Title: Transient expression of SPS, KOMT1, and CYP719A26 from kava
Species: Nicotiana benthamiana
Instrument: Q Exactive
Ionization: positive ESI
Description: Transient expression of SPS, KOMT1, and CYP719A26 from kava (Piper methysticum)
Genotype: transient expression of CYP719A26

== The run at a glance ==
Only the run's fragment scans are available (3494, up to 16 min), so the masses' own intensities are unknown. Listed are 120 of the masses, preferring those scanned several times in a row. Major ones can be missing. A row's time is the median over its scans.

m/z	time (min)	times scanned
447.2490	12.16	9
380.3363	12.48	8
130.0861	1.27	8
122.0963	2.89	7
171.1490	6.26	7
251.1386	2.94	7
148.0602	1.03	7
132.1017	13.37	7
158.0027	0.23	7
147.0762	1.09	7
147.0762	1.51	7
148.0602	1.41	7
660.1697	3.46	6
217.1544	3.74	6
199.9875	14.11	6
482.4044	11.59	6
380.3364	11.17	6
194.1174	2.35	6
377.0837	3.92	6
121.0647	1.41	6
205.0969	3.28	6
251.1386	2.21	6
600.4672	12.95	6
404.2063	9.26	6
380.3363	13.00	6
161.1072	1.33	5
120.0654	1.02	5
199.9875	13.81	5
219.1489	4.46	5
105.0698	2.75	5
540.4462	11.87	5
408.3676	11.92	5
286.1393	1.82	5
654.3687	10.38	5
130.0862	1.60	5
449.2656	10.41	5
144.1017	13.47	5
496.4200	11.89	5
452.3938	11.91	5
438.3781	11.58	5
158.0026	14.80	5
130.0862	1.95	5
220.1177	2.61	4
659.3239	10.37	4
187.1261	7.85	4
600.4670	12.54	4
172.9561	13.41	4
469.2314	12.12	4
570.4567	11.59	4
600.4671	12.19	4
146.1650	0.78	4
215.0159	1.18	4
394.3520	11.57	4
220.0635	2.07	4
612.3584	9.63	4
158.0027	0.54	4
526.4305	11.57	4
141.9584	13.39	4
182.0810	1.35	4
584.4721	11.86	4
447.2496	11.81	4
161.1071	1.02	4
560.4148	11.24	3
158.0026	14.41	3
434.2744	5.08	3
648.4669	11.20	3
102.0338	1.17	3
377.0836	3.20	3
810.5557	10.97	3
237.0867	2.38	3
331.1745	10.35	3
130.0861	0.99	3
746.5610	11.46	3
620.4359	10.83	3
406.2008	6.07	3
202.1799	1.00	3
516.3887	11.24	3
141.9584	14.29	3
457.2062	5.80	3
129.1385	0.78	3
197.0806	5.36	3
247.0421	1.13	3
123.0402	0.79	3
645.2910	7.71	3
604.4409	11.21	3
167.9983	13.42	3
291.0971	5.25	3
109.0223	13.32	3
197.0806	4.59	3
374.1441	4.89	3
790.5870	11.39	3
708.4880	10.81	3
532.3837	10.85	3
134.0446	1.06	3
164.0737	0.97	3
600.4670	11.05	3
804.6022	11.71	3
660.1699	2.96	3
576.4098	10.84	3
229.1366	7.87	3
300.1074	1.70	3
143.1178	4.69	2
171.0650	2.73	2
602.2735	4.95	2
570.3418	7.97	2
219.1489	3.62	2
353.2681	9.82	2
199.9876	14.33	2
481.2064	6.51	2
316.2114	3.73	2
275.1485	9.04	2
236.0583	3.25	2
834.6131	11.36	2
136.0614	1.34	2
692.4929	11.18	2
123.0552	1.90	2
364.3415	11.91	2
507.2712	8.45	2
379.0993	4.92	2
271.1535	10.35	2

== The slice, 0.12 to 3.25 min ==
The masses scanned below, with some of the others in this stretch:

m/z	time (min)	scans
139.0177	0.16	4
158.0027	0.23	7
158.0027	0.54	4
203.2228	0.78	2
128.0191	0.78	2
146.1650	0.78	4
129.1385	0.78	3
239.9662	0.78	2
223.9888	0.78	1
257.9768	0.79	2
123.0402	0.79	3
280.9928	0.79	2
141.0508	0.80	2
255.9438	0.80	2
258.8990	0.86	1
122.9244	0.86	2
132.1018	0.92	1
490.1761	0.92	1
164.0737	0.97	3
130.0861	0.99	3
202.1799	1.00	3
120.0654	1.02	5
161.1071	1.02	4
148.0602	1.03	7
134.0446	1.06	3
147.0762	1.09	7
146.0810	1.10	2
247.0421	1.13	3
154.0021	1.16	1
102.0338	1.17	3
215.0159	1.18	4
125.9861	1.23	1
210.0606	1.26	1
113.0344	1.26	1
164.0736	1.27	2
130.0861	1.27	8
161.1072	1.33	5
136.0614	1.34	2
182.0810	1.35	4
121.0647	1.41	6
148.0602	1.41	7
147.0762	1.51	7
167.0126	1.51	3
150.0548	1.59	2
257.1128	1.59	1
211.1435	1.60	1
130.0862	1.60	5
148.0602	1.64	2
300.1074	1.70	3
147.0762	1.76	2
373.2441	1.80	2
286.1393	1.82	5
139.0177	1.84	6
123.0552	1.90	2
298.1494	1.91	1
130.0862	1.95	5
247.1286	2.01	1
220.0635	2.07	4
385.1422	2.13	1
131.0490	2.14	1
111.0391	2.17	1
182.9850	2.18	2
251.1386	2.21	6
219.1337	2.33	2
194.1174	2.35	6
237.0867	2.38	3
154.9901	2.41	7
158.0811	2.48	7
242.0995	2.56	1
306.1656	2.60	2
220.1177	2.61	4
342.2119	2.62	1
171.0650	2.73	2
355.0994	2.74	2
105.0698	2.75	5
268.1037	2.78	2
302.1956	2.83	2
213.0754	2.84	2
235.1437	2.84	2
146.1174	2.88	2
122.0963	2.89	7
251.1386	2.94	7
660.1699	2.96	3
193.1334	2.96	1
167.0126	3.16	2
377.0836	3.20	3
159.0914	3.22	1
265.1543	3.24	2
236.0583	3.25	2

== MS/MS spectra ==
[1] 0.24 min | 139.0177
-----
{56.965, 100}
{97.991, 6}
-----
Probably not a sample metabolite as such: calcium adduct ion, CaC4H7N2O+. A better scan would help confirm this.

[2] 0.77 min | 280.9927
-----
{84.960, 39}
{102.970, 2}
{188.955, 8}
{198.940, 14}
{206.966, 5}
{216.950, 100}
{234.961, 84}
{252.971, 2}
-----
Likely inorganic or metal-containing ion.

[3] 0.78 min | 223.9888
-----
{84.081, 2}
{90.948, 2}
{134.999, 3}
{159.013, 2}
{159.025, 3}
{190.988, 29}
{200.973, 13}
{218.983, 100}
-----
Likely metal adduct ion.

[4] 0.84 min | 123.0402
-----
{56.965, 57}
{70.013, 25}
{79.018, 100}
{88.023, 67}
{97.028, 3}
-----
Probably not a sample metabolite as such: magnesium adduct ion, MgC4H7N2O+.

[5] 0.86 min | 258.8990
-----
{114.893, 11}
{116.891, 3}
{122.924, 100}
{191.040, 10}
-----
Likely inorganic or metal-containing ion.

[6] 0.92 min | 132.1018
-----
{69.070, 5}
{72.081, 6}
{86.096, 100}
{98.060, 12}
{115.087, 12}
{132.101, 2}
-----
Tentatively Leucine, CC(C)CC(N)C(=O)O or a related isomer (C6H13NO2, [M+H]+).
Peak formulas, by exact mass: 132.101 C6H14NO2+ precursor | 98.060 C5H8NO+ | 86.096 C5H12N+ (loss of CH2O2) | 72.081 C4H10N+ (loss of C2H4O2) | 69.070 C5H9+ (loss of CH5NO2)

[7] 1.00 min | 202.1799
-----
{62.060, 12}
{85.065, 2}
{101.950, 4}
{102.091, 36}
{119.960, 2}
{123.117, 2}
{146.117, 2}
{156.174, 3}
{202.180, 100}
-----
Tentatively 4-Hydroxy-1-(2-hydroxyethyl)-2,2,6,6-tetramethylpiperidine, CC1(C)CC(O)CC(C)(C)N1CCO or a related isomer (C11H23NO2, [M+H]+).
Possible structures for C11H23NO2 [M+H]+ (probability): 48% 4-Hydroxy-1-(2-hydroxyethyl)-2,2,6,6-tetramethylpiperidine, CC1(C)CC(O)CC(C)(C)N1CCO | 12% 1-(2-hydroxyethyl)-2,2,5,5-tetramethylpiperidin-4-ol, CC1(C)CN(CCO)C(C)(C)CC1O | 7% 1-hydroxy-2,2,6-trimethyl-6-propylpiperidin-4-ol, CCCC1(C)CC(O)CC(C)(C)N1O | 4% 1-(2-hydroxyethyl)-2,2,5,6-tetramethylpiperidin-4-ol, CC1C(O)CC(C)(C)N(CCO)C1C | 29% other
Peak formulas, by exact mass: 202.180 C11H24NO2+ precursor | 156.174 C10H22N+ (loss of CH2O2) | 146.117 C7H16NO2+ (loss of C4H8) | 123.117 C9H15+ | 102.091 C5H12NO+ | 85.065 C5H9O+ | 62.060 C2H8NO+

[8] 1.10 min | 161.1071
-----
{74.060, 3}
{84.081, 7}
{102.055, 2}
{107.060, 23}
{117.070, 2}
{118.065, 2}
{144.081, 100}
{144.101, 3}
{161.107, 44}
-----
[M+H]+ of C10H12N2, probably Anatabine, C1=CCC(c2cccnc2)NC1.
Possible structures for C10H12N2 [M+H]+ (probability): 89% Anatabine, C1=CCC(c2cccnc2)NC1 | 11% other
Peak formulas, by exact mass: 161.107 C10H13N2+ precursor | 144.081 C10H10N+ (loss of NH3) | 107.060 C6H7N2+ (loss of C4H6) | 84.081 C5H10N+ (loss of C5H3N)

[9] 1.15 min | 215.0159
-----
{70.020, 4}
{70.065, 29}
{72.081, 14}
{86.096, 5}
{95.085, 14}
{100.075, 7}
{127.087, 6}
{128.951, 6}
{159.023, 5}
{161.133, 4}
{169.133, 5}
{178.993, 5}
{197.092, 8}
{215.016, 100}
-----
Formula: undetermined. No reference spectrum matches.

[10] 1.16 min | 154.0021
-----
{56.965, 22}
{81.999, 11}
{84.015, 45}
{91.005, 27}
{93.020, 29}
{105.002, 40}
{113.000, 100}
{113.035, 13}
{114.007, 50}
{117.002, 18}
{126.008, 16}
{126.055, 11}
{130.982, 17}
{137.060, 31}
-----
Mass differences fit CO to 126.008. Formula: undetermined. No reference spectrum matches.

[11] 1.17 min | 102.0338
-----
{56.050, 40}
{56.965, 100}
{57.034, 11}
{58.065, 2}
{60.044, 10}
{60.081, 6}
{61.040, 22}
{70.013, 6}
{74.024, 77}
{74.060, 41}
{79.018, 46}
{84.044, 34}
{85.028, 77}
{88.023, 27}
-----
Formula: undetermined. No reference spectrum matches.

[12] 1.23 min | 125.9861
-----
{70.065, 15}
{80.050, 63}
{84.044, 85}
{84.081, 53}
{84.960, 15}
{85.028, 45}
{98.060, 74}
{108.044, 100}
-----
Formula: undetermined. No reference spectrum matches.

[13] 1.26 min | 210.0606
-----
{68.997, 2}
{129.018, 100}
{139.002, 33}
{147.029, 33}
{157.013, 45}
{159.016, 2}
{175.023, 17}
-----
C6H8O7, seen as [M+NH4]+. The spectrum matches Citric acid, O=C(O)CC(O)(CC(=O)O)C(=O)O (MSI level 2). A positional isomer or stereoisomer could give the same spectrum.
Peak formulas, by exact mass: 175.023 C6H7O6+ (loss of H2O + NH3) | 157.013 C6H5O5+ (loss of 2 H2O + NH3) | 147.029 C5H7O5+ (loss of CH5NO2) | 129.018 C5H5O4+ | 68.997 C3HO2+

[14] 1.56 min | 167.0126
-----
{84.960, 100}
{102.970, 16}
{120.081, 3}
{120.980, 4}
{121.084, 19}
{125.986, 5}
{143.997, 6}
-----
Likely inorganic or metal-containing ion. A better scan would help confirm this.

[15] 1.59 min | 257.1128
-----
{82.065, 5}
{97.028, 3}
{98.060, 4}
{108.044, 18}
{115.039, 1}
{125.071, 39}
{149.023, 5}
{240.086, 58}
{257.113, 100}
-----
Tentatively 1-(beta-Ribofuranosyl)-1,4-dihydronicotinamide, NC(=O)C1=CN(C2OC(CO)C(O)C2O)C=CC1 (C11H16N2O5, [M+H]+).
Possible structures for C11H16N2O5 [M+H]+ (probability): 59% 1-(beta-Ribofuranosyl)-1,4-dihydronicotinamide, NC(=O)C1=CN(C2OC(CO)C(O)C2O)C=CC1 | 3% NC(=O)C1=CN(C2(O)COC(CO)C2O)C=CC1 | 38% other
Peak formulas, by exact mass: 257.113 C11H17N2O5+ precursor | 240.086 C11H14NO5+ (loss of NH3) | 149.023 C8H5O3+ | 125.071 C6H9N2O+ | 108.044 C6H6NO+ | 98.060 C5H8NO+ | 97.028 C5H5O2+ | 82.065 C5H8N+

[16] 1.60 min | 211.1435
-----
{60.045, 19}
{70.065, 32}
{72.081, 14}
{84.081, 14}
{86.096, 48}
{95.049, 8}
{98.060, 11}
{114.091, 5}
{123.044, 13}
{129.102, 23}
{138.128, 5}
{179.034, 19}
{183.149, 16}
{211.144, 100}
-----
Likely formula C11H18N2O2 ([M+H]+, ion C11H19N2O2+). Class: Carboxylic acids and derivatives.
Possible structures for C11H18N2O2 [M+H]+ (probability): 48% Cyclo(proline-leucine), CC(C)CC1NC(=O)C2CCCN2C1=O | 52% other
Peak formulas, by exact mass: 211.144 C11H19N2O2+ precursor | 183.149 C10H19N2O+ (loss of CO) | 138.128 C9H16N+ (loss of C2H3NO2) | 129.102 C6H13N2O+ (loss of C5H6O) | 123.044 C7H7O2+ (loss of C4H12N2) | 114.091 C6H12NO+ (loss of C5H7NO) | 98.060 C5H8NO+ | 95.049 C6H7O+ | 86.096 C5H12N+ | 84.081 C5H10N+ | 72.081 C4H10N+ | 70.065 C4H8N+ | 60.045 C2H6NO+

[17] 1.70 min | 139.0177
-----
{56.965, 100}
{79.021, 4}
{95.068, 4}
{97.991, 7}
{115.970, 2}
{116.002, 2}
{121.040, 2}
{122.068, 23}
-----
Probably not a sample metabolite as such: calcium adduct ion, CaC4H7N2O+.

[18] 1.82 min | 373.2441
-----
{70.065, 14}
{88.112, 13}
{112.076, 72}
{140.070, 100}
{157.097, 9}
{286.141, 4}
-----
Ranked ion formulas (unconfirmed): C17H33N4O5+ 0.58. If right, neutral C17H32N4O5, [M+H]+. Assuming C17H33N4O5+: peaks explained: 157.097 C7H13N2O2+, 140.070 C7H10NO2+, 112.076 C6H10NO+, 88.112 C5H14N+, 70.065 C4H8N+. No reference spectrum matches.

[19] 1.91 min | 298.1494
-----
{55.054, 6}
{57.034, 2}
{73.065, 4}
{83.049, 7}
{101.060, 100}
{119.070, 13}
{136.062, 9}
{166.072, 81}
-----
Likely formula C11H20O8 ([M+NH4]+, ion C11H24NO8+).
Peak formulas, by exact mass: 119.070 C5H11O3+ | 101.060 C5H9O2+ | 83.049 C5H7O+ | 55.054 C4H7+

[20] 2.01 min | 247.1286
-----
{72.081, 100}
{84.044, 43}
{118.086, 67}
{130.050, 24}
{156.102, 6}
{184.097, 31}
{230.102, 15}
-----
[M+H]+ of C10H18N2O5, probably gamma-glutamylvaline, CC(C)C(NC(=O)CCC(N)C(=O)O)C(=O)O. Class: Carboxylic acids and derivatives.
Possible structures for C10H18N2O5 [M+H]+ (probability): 71% gamma-glutamylvaline, CC(C)C(NC(=O)CCC(N)C(=O)O)C(=O)O | 4% 2-amino-5-[[(1S)-1-carboxybutyl]amino]-5-oxopentanoic acid, CCCC(NC(=O)CCC(N)C(=O)O)C(=O)O | 25% other
Peak formulas, by exact mass: 230.102 C10H16NO5+ (loss of NH3) | 184.097 C9H14NO3+ (loss of CH5NO2) | 156.102 C8H14NO2+ (loss of C2H5NO3) | 130.050 C5H8NO3+ (*C(=O)CCC(N)C(=O)O) | 118.086 C5H12NO2+ (*NC(C(=O)O)C(C)C) | 84.044 C4H6NO+ | 72.081 C4H10N+ valine immonium

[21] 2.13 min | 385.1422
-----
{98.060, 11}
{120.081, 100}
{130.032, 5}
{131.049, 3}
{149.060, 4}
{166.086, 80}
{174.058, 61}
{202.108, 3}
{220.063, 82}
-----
Ranked ion formulas (unconfirmed): C17H25N2O6S+ 0.78. If right, neutral C17H24N2O6S, [M+H]+. Assuming C17H25N2O6S+: fragment formulas: 220.063 C8H14NO4S+, 174.058 C7H12NO2S+, 166.086 C9H12NO2+, 149.060 C9H9O2+, 130.032 C5H8NOS+, 120.081 C8H10N+, 98.060 C5H8NO+. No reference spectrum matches.

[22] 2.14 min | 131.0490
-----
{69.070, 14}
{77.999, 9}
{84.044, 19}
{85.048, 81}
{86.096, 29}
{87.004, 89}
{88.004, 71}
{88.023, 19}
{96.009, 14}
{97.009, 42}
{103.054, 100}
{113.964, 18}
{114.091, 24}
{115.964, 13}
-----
Mass differences fit CO to 103.054. Fragments with one fitting formula: 103.054 C8H7+, 69.070 C5H9+. Formula: undetermined. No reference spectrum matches.

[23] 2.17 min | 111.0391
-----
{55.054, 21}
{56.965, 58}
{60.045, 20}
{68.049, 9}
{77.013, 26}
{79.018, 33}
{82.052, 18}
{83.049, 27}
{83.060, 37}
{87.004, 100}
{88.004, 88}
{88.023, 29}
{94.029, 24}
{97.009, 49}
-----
Fragments with one fitting formula: 60.045 C2H6NO+. Formula: undetermined. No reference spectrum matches.

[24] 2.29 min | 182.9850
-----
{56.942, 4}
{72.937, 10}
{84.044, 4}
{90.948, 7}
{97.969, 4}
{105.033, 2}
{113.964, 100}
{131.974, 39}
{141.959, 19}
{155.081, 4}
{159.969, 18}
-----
Likely inorganic or metal-containing ion.

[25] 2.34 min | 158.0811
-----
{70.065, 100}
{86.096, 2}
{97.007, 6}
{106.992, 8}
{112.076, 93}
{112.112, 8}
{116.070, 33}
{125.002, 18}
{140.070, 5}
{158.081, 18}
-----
[M+H]+ of C7H11NO3, probably N-acetylproline, CC(=O)N1CCCC1C(=O)O. Class: Carboxylic acids and derivatives.
Possible structures for C7H11NO3 [M+H]+ (probability): 78% N-acetylproline, CC(=O)N1CCCC1C(=O)O | 3% 2-acetamidopent-4-enoic acid, C=CCC(NC(C)=O)C(=O)O | 19% other
Peak formulas, by exact mass: 158.081 C7H12NO3+ precursor | 140.070 C7H10NO2+ (loss of H2O) | 116.070 C5H10NO2+ (loss of C2H2O) | 112.076 C6H10NO+ (loss of CH2O2) | 70.065 C4H8N+ pyrrolinium (proline/pyrrolidine immonium)

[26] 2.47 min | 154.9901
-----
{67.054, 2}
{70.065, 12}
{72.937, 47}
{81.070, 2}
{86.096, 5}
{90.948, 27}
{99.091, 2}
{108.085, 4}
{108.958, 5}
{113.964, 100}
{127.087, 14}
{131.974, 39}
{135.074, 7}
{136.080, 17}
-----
Probably not a sample metabolite as such: iron adduct ion, FeC4H7N2O+.

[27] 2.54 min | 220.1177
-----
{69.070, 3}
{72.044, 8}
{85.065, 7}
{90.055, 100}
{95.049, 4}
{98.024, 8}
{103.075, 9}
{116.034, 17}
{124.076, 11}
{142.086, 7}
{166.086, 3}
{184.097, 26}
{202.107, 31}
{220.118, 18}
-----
[M+H]+, C9H17NO5, C(=O)(NCCC(=O)O)C(O)C(C)(C)CO, pantothenic acid [level 2].
Peak formulas, by exact mass: 220.118 C9H18NO5+ precursor | 202.107 C9H16NO4+ (loss of H2O) | 184.097 C9H14NO3+ (loss of 2 H2O) | 166.086 C9H12NO2+ (loss of 3 H2O) | 142.086 C7H12NO2+ (loss of C2H6O3) | 124.076 C7H10NO+ | 116.034 C4H6NO3+ (*C(=O)NCCC(=O)O) | 103.075 C5H11O2+ (*C(O)C(C)(C)CO) | 98.024 C4H4NO2+ | 95.049 C6H7O+ | 90.055 C3H8NO2+ | 85.065 C5H9O+ | 72.044 C3H6NO+ | 69.070 C5H9+

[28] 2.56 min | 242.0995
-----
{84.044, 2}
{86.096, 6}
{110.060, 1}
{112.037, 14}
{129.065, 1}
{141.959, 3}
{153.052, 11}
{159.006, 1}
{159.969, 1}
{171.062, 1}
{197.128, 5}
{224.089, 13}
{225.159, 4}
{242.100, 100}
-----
Appears at about the same time as scan 27, and the two masses fit one molecule, C9H17NO5, as [M+H]+ there and [M+Na]+ here. [M+Na]+ of C9H17NO5, probably pantothenic acid, CC(C)(CO)C(O)C(=O)NCCC(=O)O.
Possible structures for C9H17NO5 [M+Na]+ (probability): 80% pantothenic acid, CC(C)(CO)C(O)C(=O)NCCC(=O)O | 20% other
Peak formulas, by exact mass: 242.100 C9H17NNaO5+ precursor | 224.089 C9H15NNaO4+ (loss of H2O) | 171.062 C6H12NaO4+ (loss of C3H5NO) | 153.052 C6H10NaO3+ (loss of C3H7NO2) | 112.037 C3H7NNaO2+ | 110.060 C6H8NO+ | 86.096 C5H12N+ | 84.044 C4H6NO+

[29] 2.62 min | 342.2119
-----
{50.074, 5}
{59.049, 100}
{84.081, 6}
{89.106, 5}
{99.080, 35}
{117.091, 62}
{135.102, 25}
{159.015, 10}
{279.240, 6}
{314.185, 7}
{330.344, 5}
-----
Likely formula C14H28O8 ([M+NH4]+, ion C14H32NO8+).
Peak formulas, by exact mass: 135.102 C6H15O3+ | 117.091 C6H13O2+ | 99.080 C6H11O+ | 59.049 C3H7O+

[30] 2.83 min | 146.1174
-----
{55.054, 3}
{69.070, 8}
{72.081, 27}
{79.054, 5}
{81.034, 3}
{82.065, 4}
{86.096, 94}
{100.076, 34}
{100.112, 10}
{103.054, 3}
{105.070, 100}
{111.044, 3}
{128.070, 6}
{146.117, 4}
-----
The ion is C7H16NO2+.
Peak formulas, by exact mass: 146.117 C7H16NO2+ precursor | 100.112 C6H14N+ (loss of CH2O2) | 100.076 C5H10NO+ (loss of C2H6O) | 86.096 C5H12N+ (loss of C2H4O2) | 79.054 C6H7+ | 72.081 C4H10N+ (loss of C3H6O2) | 69.070 C5H9+ (loss of C2H7NO2)

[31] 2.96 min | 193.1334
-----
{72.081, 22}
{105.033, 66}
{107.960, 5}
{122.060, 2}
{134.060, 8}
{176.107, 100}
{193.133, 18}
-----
Tentatively Aminobutyl benzamide, NCCCCNC(=O)c1ccccc1 (C11H16N2O, [M+H]+).
Possible structures for C11H16N2O [M+H]+ (probability): 68% Aminobutyl benzamide, NCCCCNC(=O)c1ccccc1 | 32% other
Peak formulas, by exact mass: 193.133 C11H17N2O+ precursor | 176.107 C11H14NO+ (loss of NH3) | 134.060 C8H8NO+ (loss of C3H9N) | 105.033 C7H5O+ (loss of C4H12N2) | 72.081 C4H10N+

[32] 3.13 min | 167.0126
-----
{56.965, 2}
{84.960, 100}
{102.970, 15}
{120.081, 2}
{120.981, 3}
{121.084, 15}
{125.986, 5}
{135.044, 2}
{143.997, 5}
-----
Likely inorganic or metal-containing ion.

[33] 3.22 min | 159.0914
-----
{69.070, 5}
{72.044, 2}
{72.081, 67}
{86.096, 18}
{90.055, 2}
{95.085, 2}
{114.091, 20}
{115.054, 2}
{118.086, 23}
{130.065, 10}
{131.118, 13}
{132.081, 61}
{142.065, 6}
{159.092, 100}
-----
The ion is C10H11N2+.

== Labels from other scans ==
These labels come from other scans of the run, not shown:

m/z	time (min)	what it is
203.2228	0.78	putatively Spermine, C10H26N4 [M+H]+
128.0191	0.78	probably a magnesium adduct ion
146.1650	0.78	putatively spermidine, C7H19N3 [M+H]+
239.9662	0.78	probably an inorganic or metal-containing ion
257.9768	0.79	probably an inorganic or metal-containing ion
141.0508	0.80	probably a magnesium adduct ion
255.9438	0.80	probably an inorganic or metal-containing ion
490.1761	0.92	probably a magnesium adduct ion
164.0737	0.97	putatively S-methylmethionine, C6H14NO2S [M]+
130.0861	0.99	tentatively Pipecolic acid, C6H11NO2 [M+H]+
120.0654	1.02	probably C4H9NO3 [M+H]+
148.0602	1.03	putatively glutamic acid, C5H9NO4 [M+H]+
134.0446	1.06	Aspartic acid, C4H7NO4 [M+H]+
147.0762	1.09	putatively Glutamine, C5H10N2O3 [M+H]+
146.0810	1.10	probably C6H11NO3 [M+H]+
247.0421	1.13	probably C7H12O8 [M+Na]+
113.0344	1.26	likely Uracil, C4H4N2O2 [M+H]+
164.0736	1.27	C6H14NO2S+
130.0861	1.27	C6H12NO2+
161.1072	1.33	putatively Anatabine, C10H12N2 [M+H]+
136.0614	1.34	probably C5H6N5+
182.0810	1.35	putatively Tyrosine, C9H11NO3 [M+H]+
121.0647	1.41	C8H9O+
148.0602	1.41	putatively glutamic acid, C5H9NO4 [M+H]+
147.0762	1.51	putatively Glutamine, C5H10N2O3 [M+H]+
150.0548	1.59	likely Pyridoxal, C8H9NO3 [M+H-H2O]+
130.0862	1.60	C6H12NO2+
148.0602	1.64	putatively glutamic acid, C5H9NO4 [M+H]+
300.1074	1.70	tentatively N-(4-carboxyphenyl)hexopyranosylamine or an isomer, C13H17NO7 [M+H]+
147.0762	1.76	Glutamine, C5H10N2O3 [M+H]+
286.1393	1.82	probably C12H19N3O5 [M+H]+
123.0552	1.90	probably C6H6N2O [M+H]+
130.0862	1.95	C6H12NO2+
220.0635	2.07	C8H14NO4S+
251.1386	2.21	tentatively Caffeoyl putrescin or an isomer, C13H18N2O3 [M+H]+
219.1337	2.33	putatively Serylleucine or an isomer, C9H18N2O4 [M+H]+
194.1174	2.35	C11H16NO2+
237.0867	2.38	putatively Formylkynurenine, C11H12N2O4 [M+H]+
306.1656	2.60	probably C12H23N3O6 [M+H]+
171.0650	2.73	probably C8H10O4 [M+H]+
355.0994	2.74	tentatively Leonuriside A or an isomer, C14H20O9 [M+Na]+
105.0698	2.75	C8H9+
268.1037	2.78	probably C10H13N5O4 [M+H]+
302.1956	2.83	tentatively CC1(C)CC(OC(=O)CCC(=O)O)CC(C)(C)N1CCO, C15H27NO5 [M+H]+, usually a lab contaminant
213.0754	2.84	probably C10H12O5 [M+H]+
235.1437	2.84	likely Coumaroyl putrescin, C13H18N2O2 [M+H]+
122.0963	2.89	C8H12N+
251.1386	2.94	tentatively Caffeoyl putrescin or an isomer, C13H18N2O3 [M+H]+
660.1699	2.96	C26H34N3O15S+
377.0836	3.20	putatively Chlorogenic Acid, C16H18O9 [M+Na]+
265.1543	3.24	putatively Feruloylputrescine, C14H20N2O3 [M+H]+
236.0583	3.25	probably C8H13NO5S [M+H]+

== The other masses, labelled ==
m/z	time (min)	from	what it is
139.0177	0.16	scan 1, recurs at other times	probably a calcium adduct ion (perhaps background, or a peak's tail)
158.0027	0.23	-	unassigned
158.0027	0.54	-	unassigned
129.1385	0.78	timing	probably [M+H-NH3]+ of the molecule that gives 146.1650 (putatively spermidine)
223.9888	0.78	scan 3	probably a metal adduct ion
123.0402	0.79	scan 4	probably a magnesium adduct ion
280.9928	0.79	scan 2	probably an inorganic or metal-containing ion
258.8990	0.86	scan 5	probably an inorganic or metal-containing ion
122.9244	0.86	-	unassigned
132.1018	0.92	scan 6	tentatively Leucine or an isomer, C6H13NO2 [M+H]+
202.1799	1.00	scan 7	tentatively 4-Hydroxy-1-(2-hydroxyethyl)-2,2,6,6-tetramethylpiperidine or an isomer, C11H23NO2 [M+H]+, usually a lab contaminant
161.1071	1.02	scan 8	likely Anatabine, C10H12N2 [M+H]+
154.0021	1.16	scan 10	unassigned
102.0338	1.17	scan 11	unassigned
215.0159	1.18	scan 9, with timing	probably [M+Na]+ of the molecule that gives 210.0606 (putatively Citric acid)
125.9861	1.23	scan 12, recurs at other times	unassigned (perhaps background, or a peak's tail)
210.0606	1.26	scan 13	putatively Citric acid, C6H8O7 [M+NH4]+
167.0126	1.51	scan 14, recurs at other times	probably an inorganic or metal-containing ion (perhaps background, or a peak's tail)
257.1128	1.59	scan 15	tentatively 1-(beta-Ribofuranosyl)-1,4-dihydronicotinamide, C11H16N2O5 [M+H]+
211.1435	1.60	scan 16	probably C11H18N2O2 [M+H]+
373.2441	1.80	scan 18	unassigned
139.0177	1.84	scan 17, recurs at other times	probably a calcium adduct ion (perhaps background, or a peak's tail)
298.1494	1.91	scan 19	probably C11H20O8 [M+NH4]+
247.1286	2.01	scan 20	likely gamma-glutamylvaline, C10H18N2O5 [M+H]+
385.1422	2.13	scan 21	unassigned
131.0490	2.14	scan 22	unassigned
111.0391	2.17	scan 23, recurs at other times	unassigned (perhaps background, or a peak's tail)
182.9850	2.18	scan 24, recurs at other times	probably an inorganic or metal-containing ion (perhaps background, or a peak's tail)
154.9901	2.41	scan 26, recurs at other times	probably an iron adduct ion (perhaps background, or a peak's tail)
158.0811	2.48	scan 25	likely N-acetylproline, C7H11NO3 [M+H]+
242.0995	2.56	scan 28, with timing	probably [M+Na]+ of the molecule that gives 220.1177 (putatively pantothenic acid)
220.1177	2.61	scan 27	putatively pantothenic acid, C9H17NO5 [M+H]+
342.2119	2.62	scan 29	probably C14H28O8 [M+NH4]+
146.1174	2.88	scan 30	C7H16NO2+
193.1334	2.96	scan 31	tentatively Aminobutyl benzamide, C11H16N2O [M+H]+
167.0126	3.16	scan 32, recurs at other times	probably an inorganic or metal-containing ion (perhaps background, or a peak's tail)
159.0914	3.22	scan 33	probably C10H11N2+

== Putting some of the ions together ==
- At 0.78 min, 2 masses probably come from one molecule, putatively spermidine (C7H19N3): 146.1650 [M+H]+ and 129.1385 [M+H-NH3]+.
- At 1.26 min, 2 masses probably come from one molecule, putatively Citric acid (C6H8O7): 210.0606 [M+NH4]+ and 215.0159 [M+Na]+.
- At 2.61 min, 2 masses probably come from one molecule, putatively pantothenic acid (C9H17NO5): 220.1177 [M+H]+ and 242.0995 [M+Na]+.